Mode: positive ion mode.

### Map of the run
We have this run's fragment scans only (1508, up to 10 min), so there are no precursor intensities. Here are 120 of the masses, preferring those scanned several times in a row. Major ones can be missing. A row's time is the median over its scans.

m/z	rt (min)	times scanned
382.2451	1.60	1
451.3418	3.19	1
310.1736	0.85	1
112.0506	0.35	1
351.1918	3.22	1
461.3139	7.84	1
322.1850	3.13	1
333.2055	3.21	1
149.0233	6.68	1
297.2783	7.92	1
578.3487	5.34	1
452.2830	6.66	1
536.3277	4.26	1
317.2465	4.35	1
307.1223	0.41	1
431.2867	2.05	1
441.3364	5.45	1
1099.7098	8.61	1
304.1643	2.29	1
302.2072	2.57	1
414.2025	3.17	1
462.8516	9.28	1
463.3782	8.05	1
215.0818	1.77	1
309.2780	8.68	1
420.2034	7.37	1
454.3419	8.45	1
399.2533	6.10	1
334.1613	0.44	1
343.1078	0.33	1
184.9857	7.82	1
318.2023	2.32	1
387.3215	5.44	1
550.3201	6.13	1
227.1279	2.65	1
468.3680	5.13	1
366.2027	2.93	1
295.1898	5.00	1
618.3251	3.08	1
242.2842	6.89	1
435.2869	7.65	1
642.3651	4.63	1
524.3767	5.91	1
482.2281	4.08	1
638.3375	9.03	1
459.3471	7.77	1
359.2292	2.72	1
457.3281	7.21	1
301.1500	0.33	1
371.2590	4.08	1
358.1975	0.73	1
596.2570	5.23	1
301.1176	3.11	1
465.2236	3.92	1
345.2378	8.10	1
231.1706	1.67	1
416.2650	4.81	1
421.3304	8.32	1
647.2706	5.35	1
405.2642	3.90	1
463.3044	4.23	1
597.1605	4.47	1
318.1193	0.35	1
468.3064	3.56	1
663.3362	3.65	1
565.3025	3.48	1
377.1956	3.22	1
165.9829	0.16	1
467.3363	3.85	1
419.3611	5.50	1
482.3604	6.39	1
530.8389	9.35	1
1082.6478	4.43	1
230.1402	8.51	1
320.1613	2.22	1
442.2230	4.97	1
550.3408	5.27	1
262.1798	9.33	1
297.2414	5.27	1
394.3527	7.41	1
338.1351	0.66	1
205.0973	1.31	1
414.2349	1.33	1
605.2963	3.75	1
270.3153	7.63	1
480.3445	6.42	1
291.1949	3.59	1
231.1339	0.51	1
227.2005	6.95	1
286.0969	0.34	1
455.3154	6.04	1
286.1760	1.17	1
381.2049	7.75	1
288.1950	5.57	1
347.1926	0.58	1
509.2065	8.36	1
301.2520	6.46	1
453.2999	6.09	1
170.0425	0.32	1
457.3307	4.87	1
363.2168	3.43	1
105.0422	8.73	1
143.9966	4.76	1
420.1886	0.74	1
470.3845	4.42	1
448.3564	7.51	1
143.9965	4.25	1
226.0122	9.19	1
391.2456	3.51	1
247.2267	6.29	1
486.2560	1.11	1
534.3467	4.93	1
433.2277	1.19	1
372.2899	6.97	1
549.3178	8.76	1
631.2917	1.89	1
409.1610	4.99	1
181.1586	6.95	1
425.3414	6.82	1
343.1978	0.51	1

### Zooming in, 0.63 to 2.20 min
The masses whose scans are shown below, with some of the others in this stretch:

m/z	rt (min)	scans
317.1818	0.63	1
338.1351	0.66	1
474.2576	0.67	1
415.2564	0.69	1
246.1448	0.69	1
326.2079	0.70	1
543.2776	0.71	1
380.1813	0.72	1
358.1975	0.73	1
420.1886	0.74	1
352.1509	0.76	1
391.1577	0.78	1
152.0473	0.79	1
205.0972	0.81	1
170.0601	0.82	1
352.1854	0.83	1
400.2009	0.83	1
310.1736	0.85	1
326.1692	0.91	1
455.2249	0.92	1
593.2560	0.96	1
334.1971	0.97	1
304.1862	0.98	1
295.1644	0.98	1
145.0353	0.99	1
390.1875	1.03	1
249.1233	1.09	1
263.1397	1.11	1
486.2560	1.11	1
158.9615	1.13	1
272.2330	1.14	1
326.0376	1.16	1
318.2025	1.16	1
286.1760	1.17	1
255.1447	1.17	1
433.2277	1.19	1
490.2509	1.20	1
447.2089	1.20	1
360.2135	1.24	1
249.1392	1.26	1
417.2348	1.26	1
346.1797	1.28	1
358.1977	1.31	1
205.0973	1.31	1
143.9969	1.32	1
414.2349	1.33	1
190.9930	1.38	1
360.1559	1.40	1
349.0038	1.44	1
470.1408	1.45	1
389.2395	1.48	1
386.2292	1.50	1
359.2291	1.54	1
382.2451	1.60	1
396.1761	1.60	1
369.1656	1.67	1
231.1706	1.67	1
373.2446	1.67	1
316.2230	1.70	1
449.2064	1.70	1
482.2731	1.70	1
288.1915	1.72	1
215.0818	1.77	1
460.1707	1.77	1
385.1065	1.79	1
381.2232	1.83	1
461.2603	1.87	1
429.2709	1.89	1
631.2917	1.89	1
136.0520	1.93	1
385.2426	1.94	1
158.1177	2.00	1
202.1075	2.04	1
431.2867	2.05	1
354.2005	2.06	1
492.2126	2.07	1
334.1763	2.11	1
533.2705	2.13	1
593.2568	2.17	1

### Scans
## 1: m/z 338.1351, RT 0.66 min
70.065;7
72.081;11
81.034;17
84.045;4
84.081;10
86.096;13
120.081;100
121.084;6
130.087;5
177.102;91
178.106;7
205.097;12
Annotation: Ion C15H20N3O6+, likely [M+H]+ of C15H19N3O6; structure open. (p = 0.98).
Peak assignments:
  205.097 = C11H13N2O2+
  177.102 = C10H13N2O+
  130.087 = C6H12NO2+
  120.081 = C8H10N+
  86.096 = C5H12N+
  84.081 = C5H10N+
  84.045 = C4H6NO+
  81.034 = C5H5O+
  72.081 = C4H10N+
  70.065 = C4H8N+
Possible structures for C15H19N3O6 [M+H]+ (probability):
  Gly-Phe-Asp, NCC(=O)NC(Cc1ccccc1)C(=O)NC(CC(=O)O)C(=O)O: 0.49
  none of these: 0.51

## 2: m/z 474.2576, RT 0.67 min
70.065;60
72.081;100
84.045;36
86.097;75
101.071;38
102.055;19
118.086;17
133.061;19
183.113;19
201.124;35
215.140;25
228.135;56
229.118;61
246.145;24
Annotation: Ion formula probably C20H36N5O8+. Another ion of the same compound would help confirm this. (p = 0.60).
Peak assignments:
  246.145 = C10H20N3O4+
  229.118 = C10H17N2O4+
  228.135 = C10H18N3O3+
  215.140 = C10H19N2O3+
  201.124 = C9H17N2O3+
  183.113 = C9H15N2O2+
  133.061 = C4H9N2O3+
  118.086 = C5H12NO2+
  102.055 = C4H8NO2+
  101.071 = C4H9N2O+
  86.097 = C5H12N+
  84.045 = C4H6NO+
  72.081 = C4H10N+
  70.065 = C4H8N+

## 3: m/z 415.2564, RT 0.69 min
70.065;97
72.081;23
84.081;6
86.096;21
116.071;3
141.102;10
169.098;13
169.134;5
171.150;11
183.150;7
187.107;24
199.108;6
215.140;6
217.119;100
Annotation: Ion C19H35N4O6+, likely [M+H]+ of C19H34N4O6; structure open. (p = 0.95).
Peak assignments:
  217.119 = C9H17N2O4+
  215.140 = C10H19N2O3+
  199.108 = C9H15N2O3+
  187.107 = C8H15N2O3+
  183.150 = C10H19N2O+
  171.150 = C9H19N2O+
  169.134 = C9H17N2O+
  169.098 = C8H13N2O2+
  141.102 = C7H13N2O+
  86.096 = C5H12N+
  84.081 = C5H10N+
  72.081 = C4H10N+
  70.065 = C4H8N+
Possible structures for C19H34N4O6 [M+H]+ (probability):
  CC(C)C(N)C(=O)NC(C(=O)N1CCCC1C(=O)NC(C(=O)O)C(C)O)C(C)C (in silico): 0.20
  none of these: 0.80

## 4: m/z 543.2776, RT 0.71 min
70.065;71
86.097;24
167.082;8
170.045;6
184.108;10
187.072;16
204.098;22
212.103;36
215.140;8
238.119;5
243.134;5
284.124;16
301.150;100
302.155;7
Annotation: Ion C23H39N6O9+, likely [M+H]+ of C23H38N6O9; structure open. (p = 0.91).
Peak assignments:
  284.124 = C12H18N3O5+
  243.134 = C11H19N2O4+
  238.119 = C11H16N3O3+
  215.140 = C10H19N2O3+
  212.103 = C9H14N3O3+
  204.098 = C7H14N3O4+
  187.072 = C7H11N2O4+
  184.108 = C8H14N3O2+
  170.045 = C7H8NO4+
  167.082 = C8H11N2O2+
  86.097 = C5H12N+
  70.065 = C4H8N+

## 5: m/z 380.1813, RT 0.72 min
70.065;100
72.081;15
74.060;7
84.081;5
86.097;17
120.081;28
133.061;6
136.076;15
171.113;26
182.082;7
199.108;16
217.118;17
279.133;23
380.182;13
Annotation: [M+H]+ of C18H25N3O6; probably Pro-Thr-Tyr, CC(O)C(NC(=O)C1CCCN1)C(=O)NC(Cc1ccc(O)cc1)C(=O)O or a near isomer. (p = 0.75). Class: Polypeptides.
Peak assignments:
  380.182 = C18H26N3O6+ precursor
  279.133 = C14H19N2O4+
  217.118 = C9H17N2O4+
  199.108 = C9H15N2O3+
  182.082 = C9H12NO3+
  171.113 = C8H15N2O2+
  136.076 = C8H10NO+
  133.061 = C4H9N2O3+
  120.081 = C8H10N+
  86.097 = C5H12N+
  84.081 = C5H10N+
  74.060 = C3H8NO+
  72.081 = C4H10N+
  70.065 = C4H8N+

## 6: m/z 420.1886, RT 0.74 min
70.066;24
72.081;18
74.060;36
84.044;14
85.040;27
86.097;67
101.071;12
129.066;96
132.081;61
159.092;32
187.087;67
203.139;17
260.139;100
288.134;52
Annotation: Ion formula probably C19H26N5O6+. (p = 0.53).
Peak assignments:
  288.134 = C15H18N3O3+
  260.139 = C14H18N3O2+
  203.139 = C9H19N2O3+
  187.087 = C11H11N2O+
  159.092 = C10H11N2+
  132.081 = C9H10N+
  129.066 = C5H9N2O2+
  101.071 = C4H9N2O+
  86.097 = C5H12N+
  85.040 = C3H5N2O+
  84.044 = C4H6NO+
  74.060 = C3H8NO+
  72.081 = C4H10N+
  70.066 = C4H8N+
Possible structures for C19H25N5O6 [M+H]+ (probability):
  CC(O)C(N)C(=O)NC(Cc1c[nH]c2ccccc12)C(=O)NC(CC(N)=O)C(=O)O: 0.07
  CC(O)C(N)C(=O)NC(Cc1c[nH]c2ccccc12)C(=O)NC(CC(=O)O)C(N)=O (in silico): 0.05
  none of these: 0.88

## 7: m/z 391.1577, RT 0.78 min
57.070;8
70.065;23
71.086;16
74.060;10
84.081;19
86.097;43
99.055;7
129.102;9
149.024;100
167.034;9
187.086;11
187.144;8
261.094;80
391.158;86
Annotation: Small ions: 129.102 C6H13N2O+, 99.055 C4H7N2O+, 86.097 C5H12N+, 84.081 C5H10N+, 74.060 C3H8NO+, 71.086 C5H11+, 70.065 C4H8N+, 57.070 C4H9+. Possible markers: 86.097 (leucine or isoleucine immonium), 84.081 (lysine or pipecolate immonium), 70.065 (proline immonium).

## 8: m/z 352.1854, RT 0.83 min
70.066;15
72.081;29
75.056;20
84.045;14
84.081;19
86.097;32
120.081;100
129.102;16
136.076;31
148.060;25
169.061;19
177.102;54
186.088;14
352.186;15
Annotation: Ion C17H26N3O5+, likely [M+H]+ of C17H25N3O5; structure open. (p = 0.99).
Peak assignments:
  352.186 = C17H26N3O5+ precursor
  186.088 = C7H12N3O3+
  177.102 = C10H13N2O+
  169.061 = C7H9N2O3+
  148.060 = C5H10NO4+
  136.076 = C8H10NO+
  129.102 = C6H13N2O+
  120.081 = C8H10N+
  86.097 = C5H12N+
  84.081 = C5H10N+
  84.045 = C4H6NO+
  75.056 = C2H7N2O+
  72.081 = C4H10N+
  70.066 = C4H8N+

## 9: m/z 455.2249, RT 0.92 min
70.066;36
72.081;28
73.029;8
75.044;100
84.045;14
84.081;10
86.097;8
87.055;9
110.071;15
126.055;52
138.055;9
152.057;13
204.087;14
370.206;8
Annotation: Small ions: 138.055 C7H8NO2+, 110.071 C5H8N3+, 87.055 C3H7N2O+, 86.097 C5H12N+, 84.081 C5H10N+, 84.045 C4H6NO+, 75.044 C3H7O2+, 73.029 C3H5O2+, 72.081 C4H10N+, 70.066 C4H8N+. Possible markers: 110.071 (histidine immonium), 70.066 (proline immonium). Candidate ion formulas, none certain: C19H31N6O7+, score 0.12.

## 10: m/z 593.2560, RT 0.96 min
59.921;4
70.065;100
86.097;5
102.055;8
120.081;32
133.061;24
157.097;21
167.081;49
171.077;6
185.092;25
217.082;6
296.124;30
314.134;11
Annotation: Ion formula probably C26H37N6O10+. (p = 0.55).
Peak assignments:
  296.124 = C13H18N3O5+
  217.082 = C8H13N2O5+
  185.092 = C8H13N2O3+
  171.077 = C7H11N2O3+
  167.081 = C8H11N2O2+
  157.097 = C7H13N2O2+
  133.061 = C4H9N2O3+
  120.081 = C8H10N+
  102.055 = C4H8NO2+
  86.097 = C5H12N+
  70.065 = C4H8N+

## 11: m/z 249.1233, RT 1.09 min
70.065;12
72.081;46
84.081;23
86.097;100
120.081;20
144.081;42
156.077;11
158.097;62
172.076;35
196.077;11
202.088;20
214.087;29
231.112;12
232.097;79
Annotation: Ion C13H17N2O3+, likely [M+H]+ of C13H16N2O3; structure open. (p = 0.76).
Peak assignments:
  232.097 = C13H14NO3+ (NH3 lost)
  231.112 = C13H15N2O2+ (H2O lost)
  214.087 = C13H12NO2+ (H2O + NH3 lost)
  196.077 = C13H10NO+ (2 H2O + NH3 lost)
  172.076 = C11H10NO+ (C2H7NO2 lost)
  158.097 = C11H12N+ (C2H5NO3 lost)
  144.081 = C10H10N+
  120.081 = C8H10N+
  86.097 = C5H12N+
  84.081 = C5H10N+
  72.081 = C4H10N+
  70.065 = C4H8N+

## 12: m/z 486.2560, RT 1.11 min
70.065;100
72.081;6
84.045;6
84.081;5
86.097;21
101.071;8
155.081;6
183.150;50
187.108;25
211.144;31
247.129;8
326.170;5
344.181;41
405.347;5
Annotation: Ion C21H36N5O8+, likely [M+H]+ of C21H35N5O8; structure open. (p = 0.95). Class: Polypeptides.
Peak assignments:
  344.181 = C15H26N3O6+
  326.170 = C15H24N3O5+
  247.129 = C10H19N2O5+
  211.144 = C11H19N2O2+
  187.108 = C8H15N2O3+
  183.150 = C10H19N2O+
  155.081 = C7H11N2O2+
  101.071 = C4H9N2O+
  86.097 = C5H12N+
  84.081 = C5H10N+
  84.045 = C4H6NO+
  72.081 = C4H10N+
  70.065 = C4H8N+

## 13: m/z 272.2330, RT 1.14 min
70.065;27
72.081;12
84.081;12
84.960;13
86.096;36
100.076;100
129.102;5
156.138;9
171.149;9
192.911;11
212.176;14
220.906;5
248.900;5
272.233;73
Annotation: Composition C14H30N3O2+; not identified further. (p = 0.93).
Peak assignments:
  272.233 = C14H30N3O2+ precursor
  212.176 = C11H22N3O+ (C3H8O lost)
  171.149 = C9H19N2O+
  156.138 = C9H18NO+
  129.102 = C6H13N2O+
  100.076 = C5H10NO+
  86.096 = C5H12N+
  84.081 = C5H10N+
  72.081 = C4H10N+
  70.065 = C4H8N+

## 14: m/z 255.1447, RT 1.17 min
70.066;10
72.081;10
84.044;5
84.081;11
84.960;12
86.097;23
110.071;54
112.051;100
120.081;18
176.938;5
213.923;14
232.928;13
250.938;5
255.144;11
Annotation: Ion C11H19N4O3+, likely [M+H]+ of C11H18N4O3; structure open. (p = 0.96).
Peak assignments:
  255.144 = C11H19N4O3+ precursor
  120.081 = C8H10N+
  112.051 = C4H6N3O+
  110.071 = C5H8N3+
  86.097 = C5H12N+
  84.081 = C5H10N+
  84.044 = C4H6NO+
  72.081 = C4H10N+
  70.066 = C4H8N+
Possible structures for C11H18N4O3 [M+H]+ (probability):
  histidyl-dl-valine, CC(C)C(NC(=O)C(N)Cc1cnc[nH]1)C(=O)O: 0.23
  none of these: 0.77

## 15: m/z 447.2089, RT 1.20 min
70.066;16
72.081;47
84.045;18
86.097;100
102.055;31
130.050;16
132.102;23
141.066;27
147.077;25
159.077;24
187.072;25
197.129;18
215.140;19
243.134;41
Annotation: Ion C18H31N4O9+, likely [M+H]+ of C18H30N4O9; structure open. (p = 0.91).
Peak assignments:
  243.134 = C11H19N2O4+
  215.140 = C10H19N2O3+
  197.129 = C10H17N2O2+
  187.072 = C7H11N2O4+
  159.077 = C6H11N2O3+
  147.077 = C5H11N2O3+
  141.066 = C6H9N2O2+
  132.102 = C6H14NO2+
  130.050 = C5H8NO3+
  102.055 = C4H8NO2+
  86.097 = C5H12N+
  84.045 = C4H6NO+
  72.081 = C4H10N+
  70.066 = C4H8N+

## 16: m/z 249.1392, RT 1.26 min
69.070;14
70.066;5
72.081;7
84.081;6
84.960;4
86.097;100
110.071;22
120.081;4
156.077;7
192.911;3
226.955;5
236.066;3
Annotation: Candidate ion formulas, none certain: C17H17N2+, score 0.71. Top candidate: [M+H]+ of C17H16N2. Under C17H17N2+: peaks explained: 84.081 C5H10N+, 72.081 C4H10N+, 70.066 C4H8N+, 69.070 C5H9+.

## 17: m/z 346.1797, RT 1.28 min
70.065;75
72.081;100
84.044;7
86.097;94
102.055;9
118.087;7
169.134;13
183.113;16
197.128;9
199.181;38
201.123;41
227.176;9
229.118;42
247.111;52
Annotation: Ion C15H28N3O4S+, likely [M+H]+ of C15H27N3O4S; structure open. (p = 0.96). Class: Carboxylic acids and derivatives.
Peak assignments:
  247.111 = C10H19N2O3S+ (C5H9NO lost)
  229.118 = C10H17N2O4+
  227.176 = C12H23N2O2+
  201.123 = C9H17N2O3+
  199.181 = C11H23N2O+
  197.128 = C10H17N2O2+
  183.113 = C9H15N2O2+
  169.134 = C9H17N2O+
  118.087 = C5H12NO2+
  102.055 = C4H8NO2+
  86.097 = C5H12N+
  84.044 = C4H6NO+
  72.081 = C4H10N+
  70.065 = C4H8N+
Possible structures for C15H27N3O4S [M+H]+ (probability):
  Pro-Val-Met, CSCCC(NC(=O)C(NC(=O)C1CCCN1)C(C)C)C(=O)O: 0.08
  Pro-Met-Val, CSCCC(NC(=O)C1CCCN1)C(=O)NC(C(=O)O)C(C)C: 0.03
  none of these: 0.89

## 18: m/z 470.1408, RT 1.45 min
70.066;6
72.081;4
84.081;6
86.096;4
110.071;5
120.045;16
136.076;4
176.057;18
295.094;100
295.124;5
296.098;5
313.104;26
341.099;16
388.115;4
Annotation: Ion C20H20N7O7+, likely [M+H]+ of C20H19N7O7; structure open. (p = 0.98). Class: Carboxylic acids and derivatives.
Peak assignments:
  341.099 = C15H13N6O4+
  176.057 = C7H6N5O+
  136.076 = C8H10NO+
  120.045 = C7H6NO+
  110.071 = C5H8N3+
  84.081 = C5H10N+
  72.081 = C4H10N+
  70.066 = C4H8N+
Possible structures for C20H19N7O7 [M+H]+ (probability):
  N=c1nc(O)c2nc(CN(C=O)c3ccc(C(=O)NC(CCC(=O)O)C(=O)O)cc3)cnc2[nH]1: 0.45
  none of these: 0.55

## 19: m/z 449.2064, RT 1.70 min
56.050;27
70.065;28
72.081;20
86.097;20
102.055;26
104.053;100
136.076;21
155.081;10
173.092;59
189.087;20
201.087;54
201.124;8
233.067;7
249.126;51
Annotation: Ion C18H33N4O7S+, likely [M+H]+ of C18H32N4O7S; structure open. (p = 0.98).
Peak assignments:
  249.126 = C10H21N2O3S+
  201.124 = C9H17N2O3+
  201.087 = C8H13N2O4+
  189.087 = C7H13N2O4+
  173.092 = C7H13N2O3+
  155.081 = C7H11N2O2+
  136.076 = C8H10NO+
  104.053 = C4H10NS+
  102.055 = C4H8NO2+
  86.097 = C5H12N+
  72.081 = C4H10N+
  70.065 = C4H8N+
  56.050 = C3H6N+

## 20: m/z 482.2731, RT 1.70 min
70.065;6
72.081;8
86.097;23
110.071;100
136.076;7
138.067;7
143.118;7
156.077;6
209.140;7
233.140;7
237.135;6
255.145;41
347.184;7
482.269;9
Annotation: Ion C21H36N7O6+, likely [M+H]+ of C21H35N7O6; structure open. (p = 0.97). Class: Polypeptides.
Peak assignments:
  482.269 = C21H36N7O6+ precursor
  255.145 = C11H19N4O3+
  209.140 = C10H17N4O+
  156.077 = C6H10N3O2+
  143.118 = C7H15N2O+
  138.067 = C6H8N3O+
  136.076 = C8H10NO+
  110.071 = C5H8N3+
  86.097 = C5H12N+
  72.081 = C4H10N+
  70.065 = C4H8N+
Possible structures for C21H35N7O6 [M+H]+ (probability):
  CCC(C)C(NC(=O)C(N)CC(N)=O)C(=O)NC(Cc1cnc[nH]1)C(=O)NC(C(=O)O)C(C)C (in silico): 0.07
  CC(C)CC(NC(=O)C(N)CC(N)=O)C(=O)NC(Cc1cnc[nH]1)C(=O)NC(C(=O)O)C(C)C (in silico): 0.06
  none of these: 0.87

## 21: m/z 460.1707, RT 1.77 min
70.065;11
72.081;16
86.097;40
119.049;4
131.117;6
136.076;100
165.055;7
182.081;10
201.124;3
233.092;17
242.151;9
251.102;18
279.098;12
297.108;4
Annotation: Ion C22H26N3O8+, likely [M+H]+ of C22H25N3O8; structure open. (p = 0.99). Class: Polypeptides.
Peak assignments:
  297.108 = C13H17N2O6+
  279.098 = C13H15N2O5+
  251.102 = C12H15N2O4+
  242.151 = C11H20N3O3+
  233.092 = C12H13N2O3+
  182.081 = C9H12NO3+
  165.055 = C9H9O3+
  136.076 = C8H10NO+
  131.117 = C6H15N2O+
  86.097 = C5H12N+
  72.081 = C4H10N+
  70.065 = C4H8N+
Possible structures for C22H25N3O8 [M+H]+ (probability):
  Tyr-Asp-Tyr, NC(Cc1ccc(O)cc1)C(=O)NC(CC(=O)O)C(=O)NC(Cc1ccc(O)cc1)C(=O)O: 0.43
  none of these: 0.57

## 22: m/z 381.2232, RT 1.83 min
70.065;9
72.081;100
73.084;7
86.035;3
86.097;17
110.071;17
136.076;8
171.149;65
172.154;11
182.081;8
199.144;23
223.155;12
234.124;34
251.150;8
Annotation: Small ions: 136.076 C8H10NO+, 110.071 C5H8N3+, 86.097 C5H12N+, 72.081 C4H10N+, 70.065 C4H8N+. Possible markers: 110.071 (histidine immonium), 86.097 (leucine or isoleucine immonium).

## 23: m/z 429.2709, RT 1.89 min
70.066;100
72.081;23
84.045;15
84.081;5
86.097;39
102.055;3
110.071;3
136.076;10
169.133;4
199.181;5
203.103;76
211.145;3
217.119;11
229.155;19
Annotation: Ion C20H37N4O6+, likely [M+H]+ of C20H36N4O6; structure open. (p = 0.97). Class: Polypeptides.
Peak assignments:
  229.155 = C11H21N2O3+
  217.119 = C9H17N2O4+
  203.103 = C8H15N2O4+
  199.181 = C11H23N2O+
  136.076 = C8H10NO+
  86.097 = C5H12N+
  84.081 = C5H10N+
  84.045 = C4H6NO+
  72.081 = C4H10N+
  70.066 = C4H8N+

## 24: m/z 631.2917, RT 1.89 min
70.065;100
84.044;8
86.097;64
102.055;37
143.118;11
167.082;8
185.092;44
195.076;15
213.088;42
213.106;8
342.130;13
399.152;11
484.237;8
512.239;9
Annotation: Small ions: 143.118 C7H15N2O+, 102.055 C4H8NO2+, 86.097 C5H12N+, 84.044 C4H6NO+, 70.065 C4H8N+. Possible markers: 86.097 (leucine or isoleucine immonium), 70.065 (proline immonium). Candidate ion formulas, none certain: C25H47N2O16+, score 0.23.

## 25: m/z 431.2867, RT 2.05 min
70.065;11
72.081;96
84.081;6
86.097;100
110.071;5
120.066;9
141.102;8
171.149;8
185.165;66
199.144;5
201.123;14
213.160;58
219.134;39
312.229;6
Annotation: Ion C20H39N4O6+, likely [M+H]+ of C20H38N4O6; structure open. (p = 0.97).
Peak assignments:
  312.229 = C16H30N3O3+
  219.134 = C9H19N2O4+
  213.160 = C11H21N2O2+
  201.123 = C9H17N2O3+
  199.144 = C10H19N2O2+
  185.165 = C10H21N2O+
  171.149 = C9H19N2O+
  141.102 = C7H13N2O+
  120.066 = C4H10NO3+
  110.071 = C5H8N3+
  86.097 = C5H12N+
  84.081 = C5H10N+
  72.081 = C4H10N+
  70.065 = C4H8N+

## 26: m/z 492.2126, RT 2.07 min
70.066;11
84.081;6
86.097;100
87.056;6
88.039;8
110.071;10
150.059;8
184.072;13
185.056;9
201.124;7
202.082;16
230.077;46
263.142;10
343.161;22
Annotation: Ion C19H34N5O8S+, likely [M+H]+ of C19H33N5O8S; structure open. (p = 0.97). Class: Polypeptides.
Peak assignments:
  263.142 = C11H23N2O3S+
  230.077 = C8H12N3O5+
  202.082 = C7H12N3O4+
  201.124 = C9H17N2O3+
  185.056 = C7H9N2O4+
  150.059 = C5H12NO2S+
  110.071 = C5H8N3+
  88.039 = C3H6NO2+
  87.056 = C3H7N2O+
  86.097 = C5H12N+
  84.081 = C5H10N+
  70.066 = C4H8N+
Possible structures for C19H33N5O8S [M+H]+ (probability):
  CCC(C)C(NC(=O)C(CC(=O)O)NC(=O)C(N)CC(N)=O)C(=O)NC(CCSC)C(=O)O (in silico): 0.08
  CCC(C)C(NC(=O)C(CC(N)=O)NC(=O)C(N)CC(=O)O)C(=O)NC(CCSC)C(=O)O (in silico): 0.03
  none of these: 0.89

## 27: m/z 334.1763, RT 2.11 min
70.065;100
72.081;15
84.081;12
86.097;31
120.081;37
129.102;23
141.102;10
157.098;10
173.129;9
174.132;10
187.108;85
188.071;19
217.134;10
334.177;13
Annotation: Ion C17H24N3O4+, likely [M+H]+ of C17H23N3O4; structure open. (p = 0.95).
Peak assignments:
  334.177 = C17H24N3O4+ precursor
  217.134 = C13H17N2O+
  188.071 = C11H10NO2+
  187.108 = C8H15N2O3+
  173.129 = C8H17N2O2+
  157.098 = C7H13N2O2+
  141.102 = C7H13N2O+
  129.102 = C6H13N2O+
  120.081 = C8H10N+
  86.097 = C5H12N+
  84.081 = C5H10N+
  72.081 = C4H10N+
  70.065 = C4H8N+
Possible structures for C17H23N3O4 [M+H]+ (probability):
  Pro-Ala-Phe, CC(NC(=O)C1CCCN1)C(=O)NC(Cc1ccccc1)C(=O)O: 0.45
  Ala-Pro-Phe, CC(N)C(=O)N1CCCC1C(=O)NC(Cc1ccccc1)C(=O)O: 0.11
  Ala-Phe-Pro, CC(N)C(=O)NC(Cc1ccccc1)C(=O)N1CCCC1C(=O)O: 0.03
  none of these: 0.41

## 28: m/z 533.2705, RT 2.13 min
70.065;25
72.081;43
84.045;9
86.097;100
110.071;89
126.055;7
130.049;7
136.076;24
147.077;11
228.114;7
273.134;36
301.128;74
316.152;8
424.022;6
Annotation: Ion C25H37N6O7+, likely [M+H]+ of C25H36N6O7; structure open. A better scan would help confirm this. (p = 0.84).
Peak assignments:
  228.114 = C13H14N3O+
  147.077 = C5H11N2O3+
  136.076 = C8H10NO+
  130.049 = C5H8NO3+
  126.055 = C6H8NO2+
  110.071 = C5H8N3+
  86.097 = C5H12N+
  84.045 = C4H6NO+
  72.081 = C4H10N+
  70.065 = C4H8N+
Possible structures for C25H36N6O7 [M+H]+ (probability):
  CC(C)CC(NC(=O)C(NC(=O)C(Cc1ccc(O)cc1)NC(=O)C(N)Cc1cnc[nH]1)C(C)O)C(=O)O (in silico): 0.06
  CCC(C)C(NC(=O)C(NC(=O)C(Cc1ccc(O)cc1)NC(=O)C(N)Cc1cnc[nH]1)C(C)O)C(=O)O (in silico): 0.05
  none of these: 0.89

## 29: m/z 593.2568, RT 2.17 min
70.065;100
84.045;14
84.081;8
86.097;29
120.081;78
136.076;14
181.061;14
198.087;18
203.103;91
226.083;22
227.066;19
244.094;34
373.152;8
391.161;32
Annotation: Ion formula probably C26H37N6O10+. (p = 0.65). Class: Polypeptides.
Peak assignments:
  244.094 = C9H14N3O5+
  227.066 = C9H11N2O5+
  226.083 = C9H12N3O4+
  203.103 = C8H15N2O4+
  198.087 = C8H12N3O3+
  181.061 = C8H9N2O3+
  136.076 = C8H10NO+
  120.081 = C8H10N+
  86.097 = C5H12N+
  84.081 = C5H10N+
  84.045 = C4H6NO+
  70.065 = C4H8N+
Possible structures for C26H36N6O10 [M+H]+ (probability):
  NC(=O)CC(NC(=O)C(N)CCC(=O)O)C(=O)NC(Cc1ccccc1)C(=O)N1CCCC1C(=O)NC(CO)C(=O)O (in silico): 0.11
  none of these: 0.89

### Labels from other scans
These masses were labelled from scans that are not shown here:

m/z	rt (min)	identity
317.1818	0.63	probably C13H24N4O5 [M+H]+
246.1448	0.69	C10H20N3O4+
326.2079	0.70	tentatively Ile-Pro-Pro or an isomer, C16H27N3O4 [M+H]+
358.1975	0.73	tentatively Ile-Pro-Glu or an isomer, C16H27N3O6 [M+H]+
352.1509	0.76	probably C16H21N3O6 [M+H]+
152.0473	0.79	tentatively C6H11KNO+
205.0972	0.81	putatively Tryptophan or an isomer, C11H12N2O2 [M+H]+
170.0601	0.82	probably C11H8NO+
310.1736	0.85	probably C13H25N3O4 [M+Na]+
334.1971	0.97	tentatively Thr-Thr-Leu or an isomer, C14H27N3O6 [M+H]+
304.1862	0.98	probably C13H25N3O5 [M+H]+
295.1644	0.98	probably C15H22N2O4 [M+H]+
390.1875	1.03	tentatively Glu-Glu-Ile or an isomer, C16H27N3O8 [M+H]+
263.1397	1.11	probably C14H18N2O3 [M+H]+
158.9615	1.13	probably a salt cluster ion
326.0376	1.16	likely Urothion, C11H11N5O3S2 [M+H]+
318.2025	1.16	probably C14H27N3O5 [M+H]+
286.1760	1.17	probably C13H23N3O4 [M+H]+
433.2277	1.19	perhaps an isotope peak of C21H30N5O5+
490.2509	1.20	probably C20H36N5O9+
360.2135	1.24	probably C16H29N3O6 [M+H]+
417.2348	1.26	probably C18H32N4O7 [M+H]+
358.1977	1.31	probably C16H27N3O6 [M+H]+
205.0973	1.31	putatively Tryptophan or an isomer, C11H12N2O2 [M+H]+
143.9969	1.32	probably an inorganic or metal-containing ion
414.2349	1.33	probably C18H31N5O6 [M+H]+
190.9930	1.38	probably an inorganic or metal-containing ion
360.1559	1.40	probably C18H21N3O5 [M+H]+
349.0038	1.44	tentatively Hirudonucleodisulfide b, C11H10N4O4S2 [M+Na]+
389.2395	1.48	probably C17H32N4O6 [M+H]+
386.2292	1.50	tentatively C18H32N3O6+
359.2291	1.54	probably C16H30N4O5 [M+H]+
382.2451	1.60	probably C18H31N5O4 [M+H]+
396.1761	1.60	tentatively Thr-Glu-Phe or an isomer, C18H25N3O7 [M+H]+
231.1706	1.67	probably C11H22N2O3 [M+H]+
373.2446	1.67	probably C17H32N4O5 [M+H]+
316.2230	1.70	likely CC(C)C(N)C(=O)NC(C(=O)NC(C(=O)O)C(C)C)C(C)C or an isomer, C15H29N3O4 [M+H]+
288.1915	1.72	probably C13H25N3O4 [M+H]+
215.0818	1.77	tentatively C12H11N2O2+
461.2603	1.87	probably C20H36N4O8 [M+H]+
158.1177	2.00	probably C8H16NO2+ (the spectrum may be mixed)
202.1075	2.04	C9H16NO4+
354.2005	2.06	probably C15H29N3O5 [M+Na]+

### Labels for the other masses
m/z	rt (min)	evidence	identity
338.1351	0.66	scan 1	probably C15H19N3O6 [M+H]+
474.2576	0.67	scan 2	tentatively C20H36N5O8+
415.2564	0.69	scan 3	probably C19H34N4O6 [M+H]+
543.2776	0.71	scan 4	probably C23H38N6O9 [M+H]+
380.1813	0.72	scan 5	likely Pro-Thr-Tyr or an isomer, C18H25N3O6 [M+H]+
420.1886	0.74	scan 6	tentatively C19H26N5O6+
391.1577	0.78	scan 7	unassigned
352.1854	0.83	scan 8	probably C17H25N3O5 [M+H]+
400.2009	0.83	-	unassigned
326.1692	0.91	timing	probably [M+Na]+ of the molecule that gives 304.1862 (C13H25N3O5)
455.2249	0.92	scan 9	unassigned
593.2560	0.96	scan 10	tentatively C26H37N6O10+
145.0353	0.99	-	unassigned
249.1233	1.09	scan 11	probably C13H16N2O3 [M+H]+
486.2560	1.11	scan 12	probably C21H35N5O8 [M+H]+
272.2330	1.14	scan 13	C14H30N3O2+
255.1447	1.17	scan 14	probably C11H18N4O3 [M+H]+
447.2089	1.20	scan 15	probably C18H30N4O9 [M+H]+
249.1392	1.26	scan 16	unassigned
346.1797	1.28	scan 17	probably C15H27N3O4S [M+H]+
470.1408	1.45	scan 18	probably C20H19N7O7 [M+H]+
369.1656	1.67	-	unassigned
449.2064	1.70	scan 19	probably C18H32N4O7S [M+H]+
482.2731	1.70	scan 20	probably C21H35N7O6 [M+H]+
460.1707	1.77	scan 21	probably C22H25N3O8 [M+H]+
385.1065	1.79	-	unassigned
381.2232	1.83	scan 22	unassigned
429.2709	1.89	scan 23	probably C20H36N4O6 [M+H]+
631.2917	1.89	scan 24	unassigned
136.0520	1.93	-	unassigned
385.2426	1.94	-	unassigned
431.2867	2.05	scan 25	probably C20H38N4O6 [M+H]+
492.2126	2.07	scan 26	probably C19H33N5O8S [M+H]+
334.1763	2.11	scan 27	probably C17H23N3O4 [M+H]+
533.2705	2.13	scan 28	probably C25H36N6O7 [M+H]+
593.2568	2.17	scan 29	tentatively C26H37N6O10+

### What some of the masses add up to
- At 0.98 min, 2 masses probably come from one molecule, C13H25N3O5: 304.1862 [M+H]+ and 326.1692 [M+Na]+.